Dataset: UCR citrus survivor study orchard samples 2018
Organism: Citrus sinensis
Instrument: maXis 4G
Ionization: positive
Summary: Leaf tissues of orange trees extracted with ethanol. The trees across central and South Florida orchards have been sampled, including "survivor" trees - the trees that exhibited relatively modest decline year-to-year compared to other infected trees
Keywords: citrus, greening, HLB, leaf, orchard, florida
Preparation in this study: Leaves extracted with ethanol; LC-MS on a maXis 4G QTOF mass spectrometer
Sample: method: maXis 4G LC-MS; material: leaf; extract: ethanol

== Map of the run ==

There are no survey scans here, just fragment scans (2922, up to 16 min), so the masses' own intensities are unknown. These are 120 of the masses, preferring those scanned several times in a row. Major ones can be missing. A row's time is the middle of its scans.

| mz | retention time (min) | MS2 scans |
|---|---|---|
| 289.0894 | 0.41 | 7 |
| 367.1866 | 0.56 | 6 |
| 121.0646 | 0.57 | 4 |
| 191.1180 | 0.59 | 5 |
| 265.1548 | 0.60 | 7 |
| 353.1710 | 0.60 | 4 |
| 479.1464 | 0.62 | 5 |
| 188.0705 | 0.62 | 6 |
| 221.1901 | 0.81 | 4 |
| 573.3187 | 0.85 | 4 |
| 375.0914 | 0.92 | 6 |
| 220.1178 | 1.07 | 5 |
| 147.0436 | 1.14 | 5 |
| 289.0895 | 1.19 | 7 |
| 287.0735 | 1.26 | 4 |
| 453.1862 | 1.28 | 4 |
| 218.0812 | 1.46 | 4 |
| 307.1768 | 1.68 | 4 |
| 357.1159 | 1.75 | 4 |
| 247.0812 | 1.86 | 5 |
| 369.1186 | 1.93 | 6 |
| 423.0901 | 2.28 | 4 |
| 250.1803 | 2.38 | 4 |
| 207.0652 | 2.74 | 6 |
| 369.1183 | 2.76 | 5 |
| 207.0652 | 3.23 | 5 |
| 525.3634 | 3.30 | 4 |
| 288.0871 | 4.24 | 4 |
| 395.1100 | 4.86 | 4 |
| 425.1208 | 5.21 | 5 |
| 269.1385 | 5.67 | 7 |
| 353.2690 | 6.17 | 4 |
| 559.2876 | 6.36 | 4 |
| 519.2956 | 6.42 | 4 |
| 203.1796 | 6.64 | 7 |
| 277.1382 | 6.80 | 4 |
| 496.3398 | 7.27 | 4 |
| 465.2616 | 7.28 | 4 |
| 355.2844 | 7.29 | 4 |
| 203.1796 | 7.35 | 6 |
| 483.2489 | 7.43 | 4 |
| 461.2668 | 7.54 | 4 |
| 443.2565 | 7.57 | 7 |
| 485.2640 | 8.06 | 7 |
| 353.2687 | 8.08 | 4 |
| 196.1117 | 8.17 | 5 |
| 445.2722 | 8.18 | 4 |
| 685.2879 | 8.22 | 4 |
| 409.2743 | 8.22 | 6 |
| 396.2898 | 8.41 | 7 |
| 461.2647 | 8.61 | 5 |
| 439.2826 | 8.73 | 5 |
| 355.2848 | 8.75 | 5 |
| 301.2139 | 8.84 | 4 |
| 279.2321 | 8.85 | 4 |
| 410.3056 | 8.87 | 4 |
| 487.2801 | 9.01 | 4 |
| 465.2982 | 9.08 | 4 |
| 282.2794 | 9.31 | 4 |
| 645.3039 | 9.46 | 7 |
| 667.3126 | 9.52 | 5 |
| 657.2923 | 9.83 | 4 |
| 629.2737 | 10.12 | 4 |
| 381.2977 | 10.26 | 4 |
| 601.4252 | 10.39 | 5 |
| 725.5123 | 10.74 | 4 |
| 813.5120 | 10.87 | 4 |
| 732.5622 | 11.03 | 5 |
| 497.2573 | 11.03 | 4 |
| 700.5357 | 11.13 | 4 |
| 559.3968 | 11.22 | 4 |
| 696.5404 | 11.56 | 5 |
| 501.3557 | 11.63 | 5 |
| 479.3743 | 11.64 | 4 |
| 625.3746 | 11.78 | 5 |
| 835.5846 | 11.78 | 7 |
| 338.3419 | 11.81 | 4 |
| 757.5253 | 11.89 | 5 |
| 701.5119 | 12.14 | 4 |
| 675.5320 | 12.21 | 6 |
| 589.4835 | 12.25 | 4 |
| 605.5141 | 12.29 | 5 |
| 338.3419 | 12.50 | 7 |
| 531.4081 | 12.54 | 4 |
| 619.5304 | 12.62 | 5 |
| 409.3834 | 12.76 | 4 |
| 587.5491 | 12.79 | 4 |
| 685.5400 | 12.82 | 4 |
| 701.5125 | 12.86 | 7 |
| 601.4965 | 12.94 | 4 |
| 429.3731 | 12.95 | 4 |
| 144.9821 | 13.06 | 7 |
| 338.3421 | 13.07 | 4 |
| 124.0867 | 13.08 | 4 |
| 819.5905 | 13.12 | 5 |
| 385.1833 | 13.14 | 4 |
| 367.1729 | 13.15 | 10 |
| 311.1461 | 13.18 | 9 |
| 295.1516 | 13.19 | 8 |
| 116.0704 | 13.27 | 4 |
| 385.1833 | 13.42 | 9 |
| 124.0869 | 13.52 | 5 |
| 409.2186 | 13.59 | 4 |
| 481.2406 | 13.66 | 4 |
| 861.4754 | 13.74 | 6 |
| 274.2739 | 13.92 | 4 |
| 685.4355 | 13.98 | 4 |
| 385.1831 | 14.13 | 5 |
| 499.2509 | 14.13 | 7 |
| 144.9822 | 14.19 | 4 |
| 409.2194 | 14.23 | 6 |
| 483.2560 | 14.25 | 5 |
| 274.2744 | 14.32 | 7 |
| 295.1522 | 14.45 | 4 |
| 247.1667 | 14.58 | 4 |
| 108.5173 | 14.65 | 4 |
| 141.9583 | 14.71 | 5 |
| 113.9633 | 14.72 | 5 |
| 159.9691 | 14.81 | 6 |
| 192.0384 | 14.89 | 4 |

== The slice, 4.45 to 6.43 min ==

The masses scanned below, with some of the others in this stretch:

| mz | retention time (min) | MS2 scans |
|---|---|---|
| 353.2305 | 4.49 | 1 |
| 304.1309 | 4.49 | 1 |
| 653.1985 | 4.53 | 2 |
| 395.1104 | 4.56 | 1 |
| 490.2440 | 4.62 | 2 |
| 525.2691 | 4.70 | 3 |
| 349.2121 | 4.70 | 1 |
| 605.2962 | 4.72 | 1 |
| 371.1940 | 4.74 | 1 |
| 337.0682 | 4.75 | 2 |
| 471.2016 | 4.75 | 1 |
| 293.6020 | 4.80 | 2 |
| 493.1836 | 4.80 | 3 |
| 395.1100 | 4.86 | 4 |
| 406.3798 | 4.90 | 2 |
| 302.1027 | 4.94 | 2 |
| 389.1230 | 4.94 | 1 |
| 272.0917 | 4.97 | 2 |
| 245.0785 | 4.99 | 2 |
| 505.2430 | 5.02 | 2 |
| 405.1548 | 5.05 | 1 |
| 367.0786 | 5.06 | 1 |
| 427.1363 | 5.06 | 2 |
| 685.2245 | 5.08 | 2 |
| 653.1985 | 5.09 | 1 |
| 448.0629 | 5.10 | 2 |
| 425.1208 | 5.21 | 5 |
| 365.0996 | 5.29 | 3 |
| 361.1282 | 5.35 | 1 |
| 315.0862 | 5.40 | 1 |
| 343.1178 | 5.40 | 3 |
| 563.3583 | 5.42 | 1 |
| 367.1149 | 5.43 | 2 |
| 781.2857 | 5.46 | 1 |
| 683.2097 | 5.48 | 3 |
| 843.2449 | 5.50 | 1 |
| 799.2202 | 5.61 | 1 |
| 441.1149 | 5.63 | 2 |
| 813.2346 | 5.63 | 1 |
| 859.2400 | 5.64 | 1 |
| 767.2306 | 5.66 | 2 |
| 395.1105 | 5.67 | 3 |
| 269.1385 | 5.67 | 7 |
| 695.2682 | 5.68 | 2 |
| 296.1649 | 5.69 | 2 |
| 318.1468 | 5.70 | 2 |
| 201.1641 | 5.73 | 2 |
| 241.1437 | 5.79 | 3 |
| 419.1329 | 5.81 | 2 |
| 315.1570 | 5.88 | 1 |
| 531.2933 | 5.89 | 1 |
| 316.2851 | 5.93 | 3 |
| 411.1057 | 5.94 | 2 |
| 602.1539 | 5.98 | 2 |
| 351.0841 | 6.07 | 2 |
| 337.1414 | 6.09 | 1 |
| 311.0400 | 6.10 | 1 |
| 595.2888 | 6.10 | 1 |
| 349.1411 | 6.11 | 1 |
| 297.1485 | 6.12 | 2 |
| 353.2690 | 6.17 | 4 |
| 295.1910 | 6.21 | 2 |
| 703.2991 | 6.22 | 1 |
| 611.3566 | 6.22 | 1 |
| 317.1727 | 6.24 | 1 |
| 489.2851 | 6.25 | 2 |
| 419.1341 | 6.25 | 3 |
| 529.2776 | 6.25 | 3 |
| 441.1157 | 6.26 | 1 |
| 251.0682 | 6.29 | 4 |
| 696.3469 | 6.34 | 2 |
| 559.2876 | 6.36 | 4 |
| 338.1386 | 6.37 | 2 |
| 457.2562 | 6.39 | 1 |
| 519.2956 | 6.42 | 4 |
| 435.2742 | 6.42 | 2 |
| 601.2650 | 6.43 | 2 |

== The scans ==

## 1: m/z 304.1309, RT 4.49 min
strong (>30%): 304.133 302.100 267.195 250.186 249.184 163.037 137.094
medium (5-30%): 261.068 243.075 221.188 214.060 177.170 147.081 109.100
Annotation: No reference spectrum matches. No confident formula.

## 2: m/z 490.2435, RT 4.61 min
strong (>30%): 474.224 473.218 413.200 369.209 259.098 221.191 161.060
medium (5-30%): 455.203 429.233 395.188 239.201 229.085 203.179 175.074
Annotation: Composition C26H36NO8+; not identified further.
Assigned peaks: m/z 161.060 C10H9O2+; m/z 203.179 C15H23+; m/z 229.085 C14H13O3+; m/z 239.201 C15H27O2+; m/z 259.098 C18H13NO+•; m/z 473.218 C26H33O8+ (NH3 lost)

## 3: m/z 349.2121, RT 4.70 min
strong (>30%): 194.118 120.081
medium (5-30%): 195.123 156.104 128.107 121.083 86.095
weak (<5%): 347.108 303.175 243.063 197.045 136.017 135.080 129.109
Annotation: Ion C19H29N2O4+, likely [M+H]+ of C19H28N2O4; structure open. Class: Carboxylic acids and derivatives.
Assigned peaks: m/z 120.081 C8H10N+; m/z 128.107 C7H14NO+; m/z 194.118 C11H16NO2+
Ranked candidates for C19H28N2O4 [M+H]+: CCOC(=O)C(Cc1ccccc1)NC(=O)C(CC(C)C)NC(C)=O (in silico) (0.21); CCOC(=O)C(Cc1ccccc1)NC(=O)C(NC(C)=O)C(C)CC (0.08); none of these (0.71)

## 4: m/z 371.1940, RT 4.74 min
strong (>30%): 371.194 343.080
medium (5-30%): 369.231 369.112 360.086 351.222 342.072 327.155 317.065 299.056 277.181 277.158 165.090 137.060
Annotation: Appears at about the same time as scan 3, and the two masses fit one molecule, C19H28N2O4, as [M+H]+ there and [M+Na]+ here. The ion is then C19H28N2NaO4+.

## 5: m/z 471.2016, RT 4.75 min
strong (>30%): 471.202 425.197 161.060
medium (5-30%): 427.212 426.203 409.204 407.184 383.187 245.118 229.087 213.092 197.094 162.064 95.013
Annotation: Tentative: Limonin (C26H30O8, [M+H]+), CC1(C)OC2CC(=O)OCC23C1CC(=O)C1(C)C3CCC2(C)C(c3ccoc3)OC(=O)C3OC321, or a close isomer. Class: Lipids and lipid-like molecules > Prenol lipids.
Assigned peaks: m/z 95.013 C5H3O2+; m/z 161.060 C10H9O2+; m/z 213.092 C14H13O2+; m/z 407.184 C25H27O5+ (CH2O2 + H2O lost); m/z 425.197 C25H29O6+ (CH2O2 lost); m/z 427.212 C25H31O6+ (CO2 lost); m/z 471.202 precursor

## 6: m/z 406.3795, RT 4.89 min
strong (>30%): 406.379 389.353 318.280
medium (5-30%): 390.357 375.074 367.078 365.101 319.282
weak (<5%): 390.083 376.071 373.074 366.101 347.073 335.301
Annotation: [M+H]+ of FA 18:3 amide of spermidine, C25H47N3O.
Assigned peaks: m/z 318.280 C21H36NO+ (C4H12N2 lost); m/z 389.353 C25H45N2O+ (NH3 lost); m/z 406.379 precursor

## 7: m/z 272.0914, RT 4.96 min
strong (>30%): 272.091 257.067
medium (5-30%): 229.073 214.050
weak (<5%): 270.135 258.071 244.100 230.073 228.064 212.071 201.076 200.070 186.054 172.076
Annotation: Ion C15H14NO4+, likely [M+H]+ of C15H13NO4; structure open.
Assigned peaks: m/z 186.054 C11H8NO2+ (C4H6O2 lost); m/z 200.070 C12H10NO2+ (C3H4O2 lost); m/z 212.071 C13H10NO2+ (C2H4O2 lost); m/z 214.050 C12H8NO3+ (C3H6O lost); m/z 229.073 C13H11NO3+•; m/z 257.067 C14H11NO4+•; m/z 272.091 precursor
Ranked candidates for C15H13NO4 [M+H]+: 6,8-dimethoxy-3-methyl-9H-carbazole-1,4-dione, COc1cc(OC)c2[nH]c3c(c2c1)C(=O)C(C)=CC3=O (0.10); 5,7-dimethoxy-3-methyl-9H-carbazole-1,4-dione, COc1cc(OC)c2c3c([nH]c2c1)C(=O)C=C(C)C3=O (0.07); 3,6-dimethoxy-2-methyl-9H-carbazole-1,4-dione, COC1=C(C)C(=O)c2[nH]c3ccc(OC)cc3c2C1=O (0.04); 8-hydroxy-3,7-dimethoxy-4-methylindeno[1,2-b]pyridin-5-one, COc1cc2c(cc1O)-c1ncc(OC)c(C)c1C2=O (0.03); none of these (0.76)

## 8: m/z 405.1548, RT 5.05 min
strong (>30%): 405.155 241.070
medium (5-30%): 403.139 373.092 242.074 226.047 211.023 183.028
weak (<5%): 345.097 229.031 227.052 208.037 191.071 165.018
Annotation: Ion C21H25O8+, likely [M+H]+ of C21H24O8; structure open.
Assigned peaks: m/z 165.018 C8H5O4+; m/z 183.028 C8H7O5+; m/z 191.071 C11H11O3+; m/z 211.023 C9H7O6+; m/z 226.047 C10H10O6+•; m/z 241.070 C11H13O6+; m/z 405.155 precursor
Ranked candidates for C21H24O8 [M+H]+: Citromitin, COc1ccc(C2CC(=O)c3c(OC)c(OC)c(OC)c(OC)c3O2)cc1OC (0.41); COc1c(C)cc(C2CC(=O)c3c(OC)c(OC)c(OC)c(OC)c3O2)cc1O (0.05); COc1ccc(C=CC(=O)c2c(O)c(OC)c(OC)c(OC)c2OC)cc1OC (0.05); none of these (0.49)

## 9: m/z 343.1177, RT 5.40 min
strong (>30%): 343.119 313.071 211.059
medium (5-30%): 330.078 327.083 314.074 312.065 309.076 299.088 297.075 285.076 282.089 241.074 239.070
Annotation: Ion C19H19O6+, likely [M+H]+ of C19H18O6; structure open. Class: Flavonoids.
Assigned peaks: m/z 211.059 C10H11O5+; m/z 239.070 C15H11O3+; m/z 282.089 C17H14O4+•; m/z 285.076 C16H13O5+ (C3H6O lost); m/z 297.075 C17H13O5+ (C2H6O lost); m/z 309.076 C18H13O5+; m/z 313.071 C17H13O6+ (C2H6 lost); m/z 343.119 precursor
Ranked candidates for C19H18O6 [M+H]+: Scutellarein tetramethyl ether, COc1ccc(-c2cc(=O)c3c(OC)c(OC)c(OC)cc3o2)cc1 (0.10); none of these (0.90)

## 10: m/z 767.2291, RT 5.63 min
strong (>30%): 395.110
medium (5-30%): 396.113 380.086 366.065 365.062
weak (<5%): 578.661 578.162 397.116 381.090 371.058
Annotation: Composition C40H40NaO14+; not identified further. Class: Flavonoids.
Assigned peaks: m/z 365.062 C18H14NaO7+; m/z 380.086 C19H17NaO7+•; m/z 395.110 C20H20NaO7+

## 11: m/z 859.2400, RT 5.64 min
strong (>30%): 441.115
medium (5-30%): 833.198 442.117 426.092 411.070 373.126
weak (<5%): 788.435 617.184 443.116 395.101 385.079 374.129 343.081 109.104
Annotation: Composition C42H44NaO18+; not identified further.
Assigned peaks: m/z 343.081 C18H15O7+; m/z 426.092 C20H19NaO9+•; m/z 441.115 C21H22NaO9+

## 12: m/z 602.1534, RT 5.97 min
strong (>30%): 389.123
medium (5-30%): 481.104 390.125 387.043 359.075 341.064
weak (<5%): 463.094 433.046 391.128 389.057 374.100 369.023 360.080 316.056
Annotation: Ion formula probably C25H32NO14S+.
Assigned peaks: m/z 389.123 C20H21O8+

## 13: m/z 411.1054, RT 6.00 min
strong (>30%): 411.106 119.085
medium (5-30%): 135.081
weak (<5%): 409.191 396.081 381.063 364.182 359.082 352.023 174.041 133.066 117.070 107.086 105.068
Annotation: Ion formula probably C20H20NaO8+. A better scan would help confirm this.
Assigned peaks: m/z 117.070 C9H9+; m/z 119.085 C9H11+; m/z 135.081 C9H11O+; m/z 411.106 precursor

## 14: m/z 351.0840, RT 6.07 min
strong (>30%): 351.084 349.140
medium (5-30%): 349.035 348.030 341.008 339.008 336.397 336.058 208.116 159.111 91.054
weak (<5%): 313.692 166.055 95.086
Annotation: Ion formula probably C18H16NaO6+.

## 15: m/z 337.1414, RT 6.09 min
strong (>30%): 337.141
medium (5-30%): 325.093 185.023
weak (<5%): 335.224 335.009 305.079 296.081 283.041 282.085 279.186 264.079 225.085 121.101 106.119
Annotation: Ion formula probably C19H22NaO4+.

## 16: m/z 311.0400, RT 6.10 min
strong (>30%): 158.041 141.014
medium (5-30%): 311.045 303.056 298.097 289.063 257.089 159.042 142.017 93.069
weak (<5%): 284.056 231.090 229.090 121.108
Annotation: Likely Diflubenzuron, O=C(NC(=O)c1c(F)cccc1F)Nc1ccc(Cl)cc1 (C14H9ClF2N2O2, [M+H]+). Class: Benzene and substituted derivatives.
Assigned peaks: m/z 93.069 C7H9+
Ranked candidates for C14H9ClF2N2O2 [M+H]+: Diflubenzuron, O=C(NC(=O)c1c(F)cccc1F)Nc1ccc(Cl)cc1 (0.87); none of these (0.13)

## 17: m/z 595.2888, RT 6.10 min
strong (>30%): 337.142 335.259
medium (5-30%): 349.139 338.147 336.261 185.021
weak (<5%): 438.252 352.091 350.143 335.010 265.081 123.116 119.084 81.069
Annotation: Ion formula probably C27H48O12P+. A better scan would help confirm this.

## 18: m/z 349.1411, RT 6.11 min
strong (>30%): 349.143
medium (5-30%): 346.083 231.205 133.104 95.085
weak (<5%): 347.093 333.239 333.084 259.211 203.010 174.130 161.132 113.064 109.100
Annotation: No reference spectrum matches. No confident formula. By mass alone: 161.132 C12H17+, 95.085 C7H11+.

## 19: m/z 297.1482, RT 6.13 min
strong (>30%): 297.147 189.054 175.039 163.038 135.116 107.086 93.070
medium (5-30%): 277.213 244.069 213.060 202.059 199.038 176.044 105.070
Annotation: Composition C19H21O3+; not identified further.
Assigned peaks: m/z 93.070 C7H9+; m/z 105.070 C8H9+; m/z 107.086 C8H11+; m/z 135.116 C10H15+; m/z 163.038 C9H7O3+; m/z 175.039 C10H7O3+; m/z 189.054 C11H9O3+; m/z 199.038 C12H7O3+ (C7H14 lost); m/z 297.147 precursor

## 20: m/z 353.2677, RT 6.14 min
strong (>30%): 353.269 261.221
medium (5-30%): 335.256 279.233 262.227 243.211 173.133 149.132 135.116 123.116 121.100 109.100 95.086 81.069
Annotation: Composition C21H37O4+; not identified further. Class: Fatty Acyls.
Assigned peaks: m/z 81.069 C6H9+; m/z 95.086 C7H11+; m/z 109.100 C8H13+; m/z 123.116 C9H15+; m/z 149.132 C11H17+; m/z 173.133 C13H17+; m/z 243.211 C18H27+; m/z 261.221 C18H29O+ (C3H8O3 lost); m/z 279.233 C18H31O2+ (C3H6O2 lost); m/z 353.269 precursor

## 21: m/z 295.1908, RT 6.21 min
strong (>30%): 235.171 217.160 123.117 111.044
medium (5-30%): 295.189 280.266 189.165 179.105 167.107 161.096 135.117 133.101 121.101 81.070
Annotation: Ion C17H27O4+, likely [M+H]+ of C17H26O4; structure open.
Assigned peaks: m/z 81.070 C6H9+; m/z 111.044 C6H7O2+; m/z 121.101 C9H13+; m/z 123.117 C9H15+; m/z 133.101 C10H13+; m/z 135.117 C10H15+; m/z 161.096 C11H13O+; m/z 167.107 C10H15O2+; m/z 295.189 precursor

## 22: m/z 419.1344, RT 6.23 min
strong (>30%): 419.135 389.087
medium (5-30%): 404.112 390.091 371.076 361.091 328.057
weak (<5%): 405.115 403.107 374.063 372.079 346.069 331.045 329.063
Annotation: [M+H]+ of C21H22O9; a weak lead is 7-Hydroxy-3,3',4',5,6,8-hexamethoxyflavone, COc1ccc(-c2oc3c(OC)c(O)c(OC)c(OC)c3c(=O)c2OC)cc1OC or something close to it. Class: Flavonoids.
Assigned peaks: m/z 328.057 C17H12O7+•; m/z 331.045 C16H11O8+ (C5H12O lost); m/z 346.069 C17H14O8+•; m/z 361.091 C18H17O8+ (C3H6O lost); m/z 371.076 C19H15O8+; m/z 389.087 C19H17O9+ (C2H6 lost); m/z 419.135 precursor

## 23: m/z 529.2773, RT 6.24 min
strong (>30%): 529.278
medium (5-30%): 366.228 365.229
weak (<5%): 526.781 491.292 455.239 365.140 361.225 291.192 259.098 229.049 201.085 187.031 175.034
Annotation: Ion formula probably C28H42NaO8+. A better scan would help confirm this.
Assigned peaks: m/z 229.049 C13H9O4+; m/z 365.229 C19H34NaO5+; m/z 529.278 precursor
Ranked candidates for C28H42O8 [M+Na]+: C=C1CC2OC3C4C(CC(C)C(OC(=O)CCC)C24)C(C)COC3(C)C(OC(C)=O)CC1OC(C)=O (0.14); klyxumollin A, C=C1C(OC(C)=O)C(OC(C)=O)C(C(C)C)C2C1C1CC(C)C(=O)CCC(C)(OC(=O)CCC)C2O1 (0.06); none of these (0.80)

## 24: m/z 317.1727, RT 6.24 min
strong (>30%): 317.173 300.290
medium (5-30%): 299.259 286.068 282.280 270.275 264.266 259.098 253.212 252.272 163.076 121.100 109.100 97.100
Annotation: Comes out with scan 21, and together they fit one molecule, C17H26O4, as [M+H]+ there and [M+Na]+ here. The ion is then C17H26NaO4+.

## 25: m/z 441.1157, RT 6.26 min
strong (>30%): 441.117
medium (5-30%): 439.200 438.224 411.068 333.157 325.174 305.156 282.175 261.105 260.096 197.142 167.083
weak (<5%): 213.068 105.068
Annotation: Comes out with scan 22, and the two masses fit one molecule, C21H22O9, as [M+H]+ there and [M+Na]+ here. So this ion is probably C21H22NaO9+.

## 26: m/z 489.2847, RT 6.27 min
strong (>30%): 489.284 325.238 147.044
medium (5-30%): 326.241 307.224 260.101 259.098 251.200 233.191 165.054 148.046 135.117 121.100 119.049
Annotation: Ion formula probably C28H41O7+.
Assigned peaks: m/z 119.049 C8H7O+; m/z 135.117 C10H15+; m/z 147.044 C9H7O2+; m/z 165.054 C9H9O3+; m/z 233.191 C16H25O+; m/z 251.200 C16H27O2+; m/z 325.238 C19H33O4+; m/z 489.284 precursor

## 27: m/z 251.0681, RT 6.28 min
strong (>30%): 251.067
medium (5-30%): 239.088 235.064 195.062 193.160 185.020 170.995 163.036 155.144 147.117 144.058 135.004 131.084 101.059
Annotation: Composition C14H12NaO3+; not identified further. Another ion of the same compound would help confirm this.

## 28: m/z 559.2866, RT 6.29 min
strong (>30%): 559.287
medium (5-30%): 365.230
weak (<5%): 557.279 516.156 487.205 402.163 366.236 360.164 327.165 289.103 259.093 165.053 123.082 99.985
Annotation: Ion formula probably C29H44NaO9+. A better scan would help confirm this.
Assigned peaks: m/z 259.093 C13H16NaO4+; m/z 289.103 C14H18NaO5+; m/z 327.165 C13H27O9+; m/z 365.230 C19H34NaO5+; m/z 559.287 precursor
Ranked candidates for C29H44O9 [M+Na]+: CCC(C)C(=O)OC1CCC2(CO2)C2(COC(C)=O)C(OC(C)=O)CC(C)C(C)(C3CC4CCOC4O3)C12 (0.10); Ajubractin C, CCC(C)C(=O)OC1CCC2C(C)(C3CC4CCOC4O3)C(C)CC(OC(C)=O)C2(COC(C)=O)C12CO2 (0.07); none of these (0.83)

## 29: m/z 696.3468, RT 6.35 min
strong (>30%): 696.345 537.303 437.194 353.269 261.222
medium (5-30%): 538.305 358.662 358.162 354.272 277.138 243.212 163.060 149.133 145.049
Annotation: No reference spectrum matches. Candidate ion formulas, none certain: C35H51N3NaO10+, score 0.11. By mass alone: 149.133 C11H17+, 145.049 C6H9O4+.

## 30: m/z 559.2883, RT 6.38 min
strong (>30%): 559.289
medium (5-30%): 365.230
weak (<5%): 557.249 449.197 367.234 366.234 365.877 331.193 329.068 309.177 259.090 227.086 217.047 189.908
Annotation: Ion formula probably C29H44NaO9+. A better scan would help confirm this.
Assigned peaks: m/z 217.047 C10H10NaO4+; m/z 365.230 C19H34NaO5+; m/z 559.289 precursor
Ranked candidates for C29H44O9 [M+Na]+: CCC(C)C(=O)OC1CCC2(CO2)C2(COC(C)=O)C(OC(C)=O)CC(C)C(C)(C3CC4CCOC4O3)C12 (0.10); Ajubractin C, CCC(C)C(=O)OC1CCC2C(C)(C3CC4CCOC4O3)C(C)CC(OC(C)=O)C2(COC(C)=O)C12CO2 (0.07); none of these (0.83)

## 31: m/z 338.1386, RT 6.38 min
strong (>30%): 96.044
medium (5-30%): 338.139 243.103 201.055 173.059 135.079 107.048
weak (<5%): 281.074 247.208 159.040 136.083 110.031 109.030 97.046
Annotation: Ion formula probably C20H20NO4+. A better scan would help confirm this.
Assigned peaks: m/z 96.044 C5H6NO+; m/z 107.048 C7H7O+; m/z 173.059 C11H9O2+; m/z 201.055 C12H9O3+; m/z 338.139 precursor

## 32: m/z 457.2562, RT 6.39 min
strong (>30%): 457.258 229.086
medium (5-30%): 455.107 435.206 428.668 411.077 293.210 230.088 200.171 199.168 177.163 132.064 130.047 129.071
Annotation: Ion formula probably C25H38NaO6+.
Assigned peaks: m/z 177.163 C13H21+; m/z 229.086 C14H13O3+; m/z 293.210 C18H29O3+; m/z 457.258 precursor
Ranked candidates for C25H38O6 [M+Na]+: COCCCOc1cc(C(=O)C(CC=CCC(C(=O)O)C(C)C)C(C)C)ccc1OC (0.21); none of these (0.79)

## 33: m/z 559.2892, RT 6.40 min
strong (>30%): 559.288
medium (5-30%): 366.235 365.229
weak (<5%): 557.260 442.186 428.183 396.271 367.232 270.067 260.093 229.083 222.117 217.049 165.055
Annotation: Ion formula probably C29H44NaO9+. A better scan would help confirm this.
Assigned peaks: m/z 165.055 C9H9O3+; m/z 365.229 C19H34NaO5+; m/z 559.288 precursor
Ranked candidates for C29H44O9 [M+Na]+: CCC(C)C(=O)OC1CCC2(CO2)C2(COC(C)=O)C(OC(C)=O)CC(C)C(C)(C3CC4CCOC4O3)C12 (0.10); Ajubractin C, CCC(C)C(=O)OC1CCC2C(C)(C3CC4CCOC4O3)C(C)CC(OC(C)=O)C2(COC(C)=O)C12CO2 (0.07); none of these (0.83)

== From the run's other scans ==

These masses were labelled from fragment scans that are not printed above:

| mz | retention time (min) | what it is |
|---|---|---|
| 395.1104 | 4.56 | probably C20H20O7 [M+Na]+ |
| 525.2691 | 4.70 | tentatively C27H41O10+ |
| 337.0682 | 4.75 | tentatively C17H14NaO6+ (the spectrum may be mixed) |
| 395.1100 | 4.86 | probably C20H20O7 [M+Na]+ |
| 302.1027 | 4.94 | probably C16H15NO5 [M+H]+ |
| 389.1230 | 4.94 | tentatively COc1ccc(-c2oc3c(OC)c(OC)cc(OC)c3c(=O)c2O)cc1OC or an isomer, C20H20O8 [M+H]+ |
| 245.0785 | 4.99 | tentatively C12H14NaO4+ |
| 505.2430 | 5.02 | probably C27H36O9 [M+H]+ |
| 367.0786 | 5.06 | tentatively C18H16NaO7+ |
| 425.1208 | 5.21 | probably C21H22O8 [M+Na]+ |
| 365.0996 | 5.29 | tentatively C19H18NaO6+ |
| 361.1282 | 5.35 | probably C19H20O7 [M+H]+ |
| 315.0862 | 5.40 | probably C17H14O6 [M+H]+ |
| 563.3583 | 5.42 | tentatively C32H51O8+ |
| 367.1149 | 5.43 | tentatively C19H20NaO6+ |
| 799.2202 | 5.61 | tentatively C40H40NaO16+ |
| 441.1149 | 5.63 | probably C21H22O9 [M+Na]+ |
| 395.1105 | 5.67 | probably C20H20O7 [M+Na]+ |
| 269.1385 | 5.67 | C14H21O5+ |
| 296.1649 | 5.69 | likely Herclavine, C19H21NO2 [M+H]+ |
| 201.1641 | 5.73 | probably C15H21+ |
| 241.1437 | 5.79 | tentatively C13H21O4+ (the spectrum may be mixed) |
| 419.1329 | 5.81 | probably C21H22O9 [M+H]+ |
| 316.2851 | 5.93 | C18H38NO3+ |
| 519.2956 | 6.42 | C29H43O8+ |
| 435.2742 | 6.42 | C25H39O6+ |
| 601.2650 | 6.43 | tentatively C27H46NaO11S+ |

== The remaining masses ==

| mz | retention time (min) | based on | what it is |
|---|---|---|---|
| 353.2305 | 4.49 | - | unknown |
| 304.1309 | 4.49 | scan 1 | unknown |
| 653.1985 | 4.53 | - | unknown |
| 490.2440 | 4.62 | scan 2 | C26H36NO8+ |
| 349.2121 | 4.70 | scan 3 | probably C19H28N2O4 [M+H]+ |
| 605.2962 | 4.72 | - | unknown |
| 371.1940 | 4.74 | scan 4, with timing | probably [M+Na]+ of the molecule that gives 349.2121 (C19H28N2O4) |
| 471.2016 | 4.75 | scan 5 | tentatively Limonin or an isomer, C26H30O8 [M+H]+ |
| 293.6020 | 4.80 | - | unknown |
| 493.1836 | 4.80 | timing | probably [M+Na]+ of the molecule that gives 471.2016 (tentatively Limonin or an isomer) |
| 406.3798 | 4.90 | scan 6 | FA 18:3 amide of spermidine, C25H47N3O [M+H]+ |
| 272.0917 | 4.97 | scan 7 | probably C15H13NO4 [M+H]+ |
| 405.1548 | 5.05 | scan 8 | probably C21H24O8 [M+H]+ |
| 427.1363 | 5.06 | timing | probably [M+Na]+ of the molecule that gives 405.1548 (C21H24O8) |
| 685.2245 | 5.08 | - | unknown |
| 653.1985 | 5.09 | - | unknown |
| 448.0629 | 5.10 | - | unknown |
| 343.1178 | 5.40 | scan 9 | probably C19H18O6 [M+H]+ |
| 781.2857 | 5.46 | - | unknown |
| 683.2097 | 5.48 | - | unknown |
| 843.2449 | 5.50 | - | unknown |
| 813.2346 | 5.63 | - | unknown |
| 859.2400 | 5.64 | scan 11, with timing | probably [2M+Na]+ of the molecule that gives 441.1149 (C21H22O9) |
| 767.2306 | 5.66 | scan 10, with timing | probably [2M+Na]+ of the molecule that gives 395.1105 (C20H20O7) |
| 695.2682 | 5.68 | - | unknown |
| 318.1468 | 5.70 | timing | probably [M+Na]+ of the molecule that gives 296.1649 (likely Herclavine) |
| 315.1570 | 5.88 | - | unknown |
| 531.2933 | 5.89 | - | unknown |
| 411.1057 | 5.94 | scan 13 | tentatively C20H20NaO8+ |
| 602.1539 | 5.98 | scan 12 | tentatively C25H32NO14S+ |
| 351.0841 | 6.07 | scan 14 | tentatively C18H16NaO6+ |
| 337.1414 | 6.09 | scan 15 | tentatively C19H22NaO4+ |
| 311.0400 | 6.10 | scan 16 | likely Diflubenzuron, C14H9ClF2N2O2 [M+H]+ |
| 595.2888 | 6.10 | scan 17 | tentatively C27H48O12P+ |
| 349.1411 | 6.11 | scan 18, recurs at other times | unknown (perhaps background, or a peak's tail) |
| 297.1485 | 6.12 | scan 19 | C19H21O3+ |
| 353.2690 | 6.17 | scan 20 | C21H37O4+ |
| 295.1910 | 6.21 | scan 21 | probably C17H26O4 [M+H]+ |
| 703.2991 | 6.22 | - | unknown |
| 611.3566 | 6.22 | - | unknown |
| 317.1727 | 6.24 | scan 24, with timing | probably [M+Na]+ of the molecule that gives 295.1910 (C17H26O4) |
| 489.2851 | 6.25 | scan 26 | tentatively C28H41O7+ |
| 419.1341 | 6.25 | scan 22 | tentatively 7-Hydroxy-3,3',4',5,6,8-hexamethoxyflavone or an isomer, C21H22O9 [M+H]+ |
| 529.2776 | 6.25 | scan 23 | tentatively C28H42NaO8+ |
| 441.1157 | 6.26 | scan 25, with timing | probably [M+Na]+ of the molecule that gives 419.1341 (tentatively 7-Hydroxy-3,3',4',5,6,8-hexamethoxyflavone or an isomer) |
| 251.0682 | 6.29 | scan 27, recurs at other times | probably C14H12NaO3+ (perhaps background, or a peak's tail) |
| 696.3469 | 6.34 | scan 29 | unknown |
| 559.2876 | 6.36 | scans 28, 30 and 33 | tentatively C29H44NaO9+ |
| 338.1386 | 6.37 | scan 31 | tentatively C20H20NO4+ |
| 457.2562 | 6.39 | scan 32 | tentatively C25H38NaO6+ |

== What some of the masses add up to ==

- At 4.70 min, 2 masses probably come from one molecule, C19H28N2O4: 349.2121 [M+H]+ and 371.1940 [M+Na]+.
- At 4.75 min, 2 masses probably come from one molecule, tentatively Limonin or an isomer (C26H30O8): 471.2016 [M+H]+ and 493.1836 [M+Na]+.
- At 5.05 min, 2 masses probably come from one molecule, C21H24O8: 405.1548 [M+H]+ and 427.1363 [M+Na]+.
- At 5.63 min, 2 masses probably come from one molecule, C21H22O9: 441.1149 [M+Na]+ and 859.2400 [2M+Na]+.
- At 5.67 min, 2 masses probably come from one molecule, C20H20O7: 395.1105 [M+Na]+ and 767.2306 [2M+Na]+.
- At 5.69 min, 2 masses probably come from one molecule, likely Herclavine (C19H21NO2): 296.1649 [M+H]+ and 318.1468 [M+Na]+.
- At 6.21 min, 2 masses probably come from one molecule, C17H26O4: 295.1910 [M+H]+ and 317.1727 [M+Na]+.
- At 6.25 min, 2 masses probably come from one molecule, tentatively 7-Hydroxy-3,3',4',5,6,8-hexamethoxyflavone or an isomer (C21H22O9): 419.1341 [M+H]+ and 441.1157 [M+Na]+.